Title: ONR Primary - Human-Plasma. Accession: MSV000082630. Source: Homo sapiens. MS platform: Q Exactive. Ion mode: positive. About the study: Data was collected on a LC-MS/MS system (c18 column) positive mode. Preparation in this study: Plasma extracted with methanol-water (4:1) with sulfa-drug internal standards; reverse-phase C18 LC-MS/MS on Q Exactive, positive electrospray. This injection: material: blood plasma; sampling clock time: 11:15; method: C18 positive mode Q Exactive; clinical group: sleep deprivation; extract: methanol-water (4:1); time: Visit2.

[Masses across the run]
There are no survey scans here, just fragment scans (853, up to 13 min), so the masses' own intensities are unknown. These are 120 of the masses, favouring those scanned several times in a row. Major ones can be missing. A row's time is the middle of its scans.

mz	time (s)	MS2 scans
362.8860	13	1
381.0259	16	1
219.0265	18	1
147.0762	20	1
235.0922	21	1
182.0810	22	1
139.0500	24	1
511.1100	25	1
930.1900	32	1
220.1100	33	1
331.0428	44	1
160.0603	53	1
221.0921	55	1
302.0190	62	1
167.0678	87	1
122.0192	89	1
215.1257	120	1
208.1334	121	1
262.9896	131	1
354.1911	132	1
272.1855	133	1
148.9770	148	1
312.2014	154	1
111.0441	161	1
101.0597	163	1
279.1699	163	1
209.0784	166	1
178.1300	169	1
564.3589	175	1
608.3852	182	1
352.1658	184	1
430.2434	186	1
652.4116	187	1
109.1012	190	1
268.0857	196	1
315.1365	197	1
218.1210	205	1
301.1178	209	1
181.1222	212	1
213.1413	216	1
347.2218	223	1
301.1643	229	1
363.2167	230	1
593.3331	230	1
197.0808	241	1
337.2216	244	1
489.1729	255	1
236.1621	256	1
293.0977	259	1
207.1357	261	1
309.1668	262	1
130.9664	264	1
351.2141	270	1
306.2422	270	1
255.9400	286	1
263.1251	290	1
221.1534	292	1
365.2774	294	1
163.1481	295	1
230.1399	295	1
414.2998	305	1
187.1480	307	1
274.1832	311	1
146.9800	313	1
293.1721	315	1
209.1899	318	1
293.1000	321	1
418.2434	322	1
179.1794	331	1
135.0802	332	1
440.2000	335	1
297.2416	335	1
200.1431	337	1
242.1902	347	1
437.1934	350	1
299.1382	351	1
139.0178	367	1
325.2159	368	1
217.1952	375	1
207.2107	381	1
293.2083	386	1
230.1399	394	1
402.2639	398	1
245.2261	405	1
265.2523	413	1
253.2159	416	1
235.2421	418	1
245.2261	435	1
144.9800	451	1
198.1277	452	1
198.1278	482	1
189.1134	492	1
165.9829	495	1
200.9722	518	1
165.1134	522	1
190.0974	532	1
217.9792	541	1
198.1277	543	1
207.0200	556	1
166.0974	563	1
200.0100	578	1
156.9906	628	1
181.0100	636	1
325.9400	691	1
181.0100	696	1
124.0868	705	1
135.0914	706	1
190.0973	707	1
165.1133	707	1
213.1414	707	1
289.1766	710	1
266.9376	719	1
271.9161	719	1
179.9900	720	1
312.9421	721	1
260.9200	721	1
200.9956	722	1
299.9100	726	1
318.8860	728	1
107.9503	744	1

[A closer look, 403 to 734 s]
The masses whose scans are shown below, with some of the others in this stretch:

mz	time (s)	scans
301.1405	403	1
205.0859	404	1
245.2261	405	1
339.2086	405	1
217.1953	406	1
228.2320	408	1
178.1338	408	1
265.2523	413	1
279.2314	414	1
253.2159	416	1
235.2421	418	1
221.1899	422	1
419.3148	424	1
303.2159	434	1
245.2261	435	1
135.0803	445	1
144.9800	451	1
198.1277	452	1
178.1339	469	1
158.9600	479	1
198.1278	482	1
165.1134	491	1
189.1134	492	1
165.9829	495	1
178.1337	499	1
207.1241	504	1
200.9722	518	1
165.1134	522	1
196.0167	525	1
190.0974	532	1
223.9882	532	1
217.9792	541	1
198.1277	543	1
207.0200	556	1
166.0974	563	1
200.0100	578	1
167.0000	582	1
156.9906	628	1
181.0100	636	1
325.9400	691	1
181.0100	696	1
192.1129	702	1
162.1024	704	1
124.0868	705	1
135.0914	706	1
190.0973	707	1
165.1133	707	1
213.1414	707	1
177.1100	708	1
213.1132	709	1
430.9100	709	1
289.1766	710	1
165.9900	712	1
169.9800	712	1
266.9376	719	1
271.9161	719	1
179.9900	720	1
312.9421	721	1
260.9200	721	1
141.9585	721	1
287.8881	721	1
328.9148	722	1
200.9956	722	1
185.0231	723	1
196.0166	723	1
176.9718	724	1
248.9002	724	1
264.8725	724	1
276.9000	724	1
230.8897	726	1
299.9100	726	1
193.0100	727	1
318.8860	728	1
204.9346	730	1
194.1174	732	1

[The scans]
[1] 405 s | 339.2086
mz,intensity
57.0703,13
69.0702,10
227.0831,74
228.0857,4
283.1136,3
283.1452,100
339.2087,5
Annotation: Neutral losses: C4H8 to 283.1452. By mass alone: 69.0702 C5H9+, 57.0703 C4H9+. Tentative formulas, best first: C20H32ClO2+ 0.08.

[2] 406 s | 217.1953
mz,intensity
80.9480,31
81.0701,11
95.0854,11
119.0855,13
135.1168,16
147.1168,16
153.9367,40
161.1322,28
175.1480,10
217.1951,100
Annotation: Composition C16H25+; not identified further. (p = 1.00).
Annotated peaks: m/z 81.0701 C6H9+ (loss of C10H16); m/z 95.0854 C7H11+ (loss of C9H14); m/z 119.0855 C9H11+ (loss of C7H14); m/z 135.1168 C10H15+ (loss of C6H10); m/z 147.1168 C11H15+ (loss of C5H10); m/z 161.1322 C12H17+ (loss of C4H8); m/z 175.1480 C13H19+ (loss of C3H6); m/z 217.1951 C16H25+ (precursor)

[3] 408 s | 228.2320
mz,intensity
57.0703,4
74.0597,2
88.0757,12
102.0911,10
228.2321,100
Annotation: [M+H]+ of C14H29NO; a weak lead is Tetradecanamide, CCCCCCCCCCCCCC(N)=O or something close to it. (p = 0.64). Likely class: Fatty Acyls.
Annotated peaks: m/z 57.0703 C4H9+ (loss of C10H21NO); m/z 74.0597 C3H8NO+ (loss of C11H22); m/z 88.0757 C4H10NO+ (loss of C10H20); m/z 102.0911 C5H12NO+ (loss of C9H18); m/z 228.2321 C14H30NO+ (precursor)

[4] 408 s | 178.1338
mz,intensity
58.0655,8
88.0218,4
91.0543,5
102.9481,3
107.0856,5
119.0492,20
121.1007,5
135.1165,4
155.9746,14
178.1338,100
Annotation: Ion formula probably C10H16N3+. This spectrum alone may not be enough to confirm it.

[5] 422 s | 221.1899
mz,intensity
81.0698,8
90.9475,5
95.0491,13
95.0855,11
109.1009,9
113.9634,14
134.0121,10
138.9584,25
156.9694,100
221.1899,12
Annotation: Likely inorganic or metal-containing ion. (p = 0.80)

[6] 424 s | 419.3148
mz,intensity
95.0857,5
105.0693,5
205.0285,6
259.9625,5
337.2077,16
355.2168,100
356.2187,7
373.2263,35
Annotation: By mass alone: 105.0693 C8H9+, 95.0857 C7H11+.

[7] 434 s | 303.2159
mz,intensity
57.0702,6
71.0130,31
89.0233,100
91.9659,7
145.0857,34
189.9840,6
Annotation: [M+H]+ of C16H30O5; best candidate, uncertain: dibutyl 2-butoxybutanedioate, CCCCOC(=O)CC(OCCCC)C(=O)OCCCC. (p = 0.60).
Annotated peaks: m/z 57.0702 C4H9+; m/z 71.0130 C3H3O2+; m/z 89.0233 C3H5O3+; m/z 145.0857 C7H13O3+ (loss of C9H18O2)
Chance of each structure for C16H30O5 [M+H]+: dibutyl 2-butoxybutanedioate, CCCCOC(=O)CC(OCCCC)C(=O)OCCCC, p=60%; bis(2-methylpropyl) 2-(2-methylpropoxy)butanedioate, CC(C)COC(=O)CC(OCC(C)C)C(=O)OCC(C)C, p=9%; none of these, p=31%

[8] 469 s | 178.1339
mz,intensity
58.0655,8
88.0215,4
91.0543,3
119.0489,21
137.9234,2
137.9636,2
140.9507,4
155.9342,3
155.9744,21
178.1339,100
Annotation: Ion formula probably C10H16N3+. This spectrum alone may not be enough to confirm it.

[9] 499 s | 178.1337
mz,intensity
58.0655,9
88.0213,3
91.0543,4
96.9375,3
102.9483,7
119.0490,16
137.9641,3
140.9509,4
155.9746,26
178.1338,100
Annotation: Ion formula probably C10H16N3+. This spectrum alone may not be enough to confirm it.

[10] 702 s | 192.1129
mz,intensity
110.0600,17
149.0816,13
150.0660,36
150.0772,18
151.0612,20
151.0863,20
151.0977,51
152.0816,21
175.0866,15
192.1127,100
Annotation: Ion formula probably C10H14N3O+. (p = 0.75).
Annotated peaks: m/z 110.0600 C6H8NO+ (loss of C4H6N2); m/z 150.0660 C7H8N3O+ (loss of C3H6); m/z 151.0863 C8H11N2O+ (loss of C2H3N); m/z 152.0816 C7H10N3O+ (loss of C3H4); m/z 175.0866 C10H11N2O+ (loss of NH3); m/z 192.1127 C10H14N3O+ (precursor)

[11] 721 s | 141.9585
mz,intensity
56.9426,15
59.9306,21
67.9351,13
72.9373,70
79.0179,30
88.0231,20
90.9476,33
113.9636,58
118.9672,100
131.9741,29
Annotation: Likely inorganic or metal-containing ion. (p = 0.80)

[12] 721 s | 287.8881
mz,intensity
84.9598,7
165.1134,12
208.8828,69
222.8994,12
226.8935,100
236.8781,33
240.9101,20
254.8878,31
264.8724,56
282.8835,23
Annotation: Likely inorganic or metal-containing ion. (p = 0.80)

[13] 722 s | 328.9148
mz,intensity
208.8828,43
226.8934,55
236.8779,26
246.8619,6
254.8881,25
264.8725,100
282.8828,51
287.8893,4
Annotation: Likely inorganic or metal-containing ion. (p = 0.80)

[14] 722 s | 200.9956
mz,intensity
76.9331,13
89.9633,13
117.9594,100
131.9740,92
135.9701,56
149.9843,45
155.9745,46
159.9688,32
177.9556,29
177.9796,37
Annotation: Likely inorganic or metal-containing ion. (p = 0.80)

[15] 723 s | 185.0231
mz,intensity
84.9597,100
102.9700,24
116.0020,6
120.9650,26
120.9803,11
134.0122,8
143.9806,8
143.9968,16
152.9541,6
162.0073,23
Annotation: Likely calcium adduct ion: CaC5H9N2O3+. (p = 0.93)

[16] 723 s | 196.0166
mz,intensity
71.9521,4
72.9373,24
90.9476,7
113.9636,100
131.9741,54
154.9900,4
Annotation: Likely inorganic or metal-containing ion. (p = 0.80)

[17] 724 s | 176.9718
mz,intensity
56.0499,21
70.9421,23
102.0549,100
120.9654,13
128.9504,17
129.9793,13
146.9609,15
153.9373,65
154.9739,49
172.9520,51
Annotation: Likely inorganic or metal-containing ion. (p = 0.80)

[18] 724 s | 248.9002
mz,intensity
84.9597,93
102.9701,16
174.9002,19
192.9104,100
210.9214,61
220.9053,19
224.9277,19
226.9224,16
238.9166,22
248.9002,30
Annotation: Likely inorganic or metal-containing ion. (p = 0.80)

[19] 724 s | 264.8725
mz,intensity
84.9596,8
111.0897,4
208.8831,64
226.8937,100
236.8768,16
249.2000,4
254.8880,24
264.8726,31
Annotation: Likely inorganic or metal-containing ion. (p = 0.80)

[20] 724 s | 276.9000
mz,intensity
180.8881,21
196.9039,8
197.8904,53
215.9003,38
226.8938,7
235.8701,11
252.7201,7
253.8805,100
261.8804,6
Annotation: Likely inorganic or metal-containing ion. (p = 0.80)

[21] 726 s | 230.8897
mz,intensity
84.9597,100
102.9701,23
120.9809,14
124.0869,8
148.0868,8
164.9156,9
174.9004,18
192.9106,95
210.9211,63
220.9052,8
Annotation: Likely inorganic or metal-containing ion. (p = 0.80)

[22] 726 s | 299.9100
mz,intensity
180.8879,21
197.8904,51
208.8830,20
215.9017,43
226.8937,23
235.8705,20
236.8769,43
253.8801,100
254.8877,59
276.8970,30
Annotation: Likely inorganic or metal-containing ion. (p = 0.80)

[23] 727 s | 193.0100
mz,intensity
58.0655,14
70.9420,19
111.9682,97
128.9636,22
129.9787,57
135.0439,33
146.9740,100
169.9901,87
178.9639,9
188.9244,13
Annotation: Likely inorganic or metal-containing ion. (p = 0.80)

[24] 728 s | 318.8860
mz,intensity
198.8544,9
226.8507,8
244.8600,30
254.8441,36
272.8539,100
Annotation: Likely inorganic or metal-containing ion. (p = 0.80)

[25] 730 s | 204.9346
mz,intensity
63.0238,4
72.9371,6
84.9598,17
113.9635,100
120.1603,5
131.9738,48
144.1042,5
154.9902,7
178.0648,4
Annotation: Likely inorganic or metal-containing ion. (p = 0.80)

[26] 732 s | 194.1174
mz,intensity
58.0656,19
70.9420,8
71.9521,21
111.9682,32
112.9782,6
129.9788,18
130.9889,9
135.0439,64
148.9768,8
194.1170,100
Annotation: Ion C11H16NO2+, likely [M]+ of C11H16NO2; structure open.

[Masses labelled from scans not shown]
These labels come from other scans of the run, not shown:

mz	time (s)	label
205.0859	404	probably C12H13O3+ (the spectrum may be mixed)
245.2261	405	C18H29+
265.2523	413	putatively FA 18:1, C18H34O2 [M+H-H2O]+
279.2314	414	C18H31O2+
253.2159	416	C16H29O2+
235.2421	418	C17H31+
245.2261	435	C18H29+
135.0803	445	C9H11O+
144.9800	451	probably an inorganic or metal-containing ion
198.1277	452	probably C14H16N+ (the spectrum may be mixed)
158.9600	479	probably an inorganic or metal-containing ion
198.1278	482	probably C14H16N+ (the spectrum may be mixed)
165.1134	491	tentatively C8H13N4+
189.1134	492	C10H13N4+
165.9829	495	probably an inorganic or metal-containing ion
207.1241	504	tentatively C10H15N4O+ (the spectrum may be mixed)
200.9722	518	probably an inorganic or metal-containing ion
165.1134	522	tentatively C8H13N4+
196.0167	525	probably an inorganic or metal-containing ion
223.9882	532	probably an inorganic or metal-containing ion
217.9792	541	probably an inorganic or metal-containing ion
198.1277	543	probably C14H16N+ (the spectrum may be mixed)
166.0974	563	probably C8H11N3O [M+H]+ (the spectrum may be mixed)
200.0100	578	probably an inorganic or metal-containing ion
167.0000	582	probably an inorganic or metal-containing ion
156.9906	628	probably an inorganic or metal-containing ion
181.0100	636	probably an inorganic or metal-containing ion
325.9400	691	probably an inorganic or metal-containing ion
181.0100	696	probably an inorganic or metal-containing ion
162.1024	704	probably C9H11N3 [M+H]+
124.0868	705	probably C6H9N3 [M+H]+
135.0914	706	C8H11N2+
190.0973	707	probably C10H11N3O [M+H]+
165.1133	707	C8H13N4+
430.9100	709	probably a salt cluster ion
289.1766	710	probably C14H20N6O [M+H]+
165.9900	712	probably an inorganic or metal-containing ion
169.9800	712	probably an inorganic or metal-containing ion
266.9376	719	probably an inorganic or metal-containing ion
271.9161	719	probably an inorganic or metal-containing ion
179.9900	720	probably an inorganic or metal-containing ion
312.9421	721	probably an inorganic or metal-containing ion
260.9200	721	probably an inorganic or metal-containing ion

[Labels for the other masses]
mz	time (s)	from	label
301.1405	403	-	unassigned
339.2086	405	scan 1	unassigned
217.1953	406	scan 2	C16H25+
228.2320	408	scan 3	tentatively Tetradecanamide or an isomer, C14H29NO [M+H]+, usually a lab contaminant
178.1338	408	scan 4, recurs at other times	tentatively C10H16N3+ (perhaps background, or a peak's tail)
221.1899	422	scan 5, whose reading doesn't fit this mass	unassigned
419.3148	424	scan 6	unassigned
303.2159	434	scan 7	tentatively dibutyl 2-butoxybutanedioate, C16H30O5 [M+H]+, usually a lab contaminant
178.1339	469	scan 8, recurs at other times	tentatively C10H16N3+ (perhaps background, or a peak's tail)
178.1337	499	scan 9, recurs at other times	tentatively C10H16N3+ (perhaps background, or a peak's tail)
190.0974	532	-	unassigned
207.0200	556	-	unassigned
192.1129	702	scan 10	tentatively C10H14N3O+
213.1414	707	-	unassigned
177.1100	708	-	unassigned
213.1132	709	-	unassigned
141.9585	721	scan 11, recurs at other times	probably an inorganic or metal-containing ion (perhaps background, or a peak's tail)
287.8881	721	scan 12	probably an inorganic or metal-containing ion
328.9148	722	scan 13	probably an inorganic or metal-containing ion
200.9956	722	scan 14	probably an inorganic or metal-containing ion
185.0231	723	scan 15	probably a calcium adduct ion
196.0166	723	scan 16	probably an inorganic or metal-containing ion
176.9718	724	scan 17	probably an inorganic or metal-containing ion
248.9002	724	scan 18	probably an inorganic or metal-containing ion
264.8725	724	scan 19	probably an inorganic or metal-containing ion
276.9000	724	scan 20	probably an inorganic or metal-containing ion
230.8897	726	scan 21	probably an inorganic or metal-containing ion
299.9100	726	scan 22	probably an inorganic or metal-containing ion
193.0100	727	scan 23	probably an inorganic or metal-containing ion
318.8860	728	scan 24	probably an inorganic or metal-containing ion
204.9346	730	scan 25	probably an inorganic or metal-containing ion
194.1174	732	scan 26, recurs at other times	probably C11H16NO2 [M]+ (perhaps background, or a peak's tail)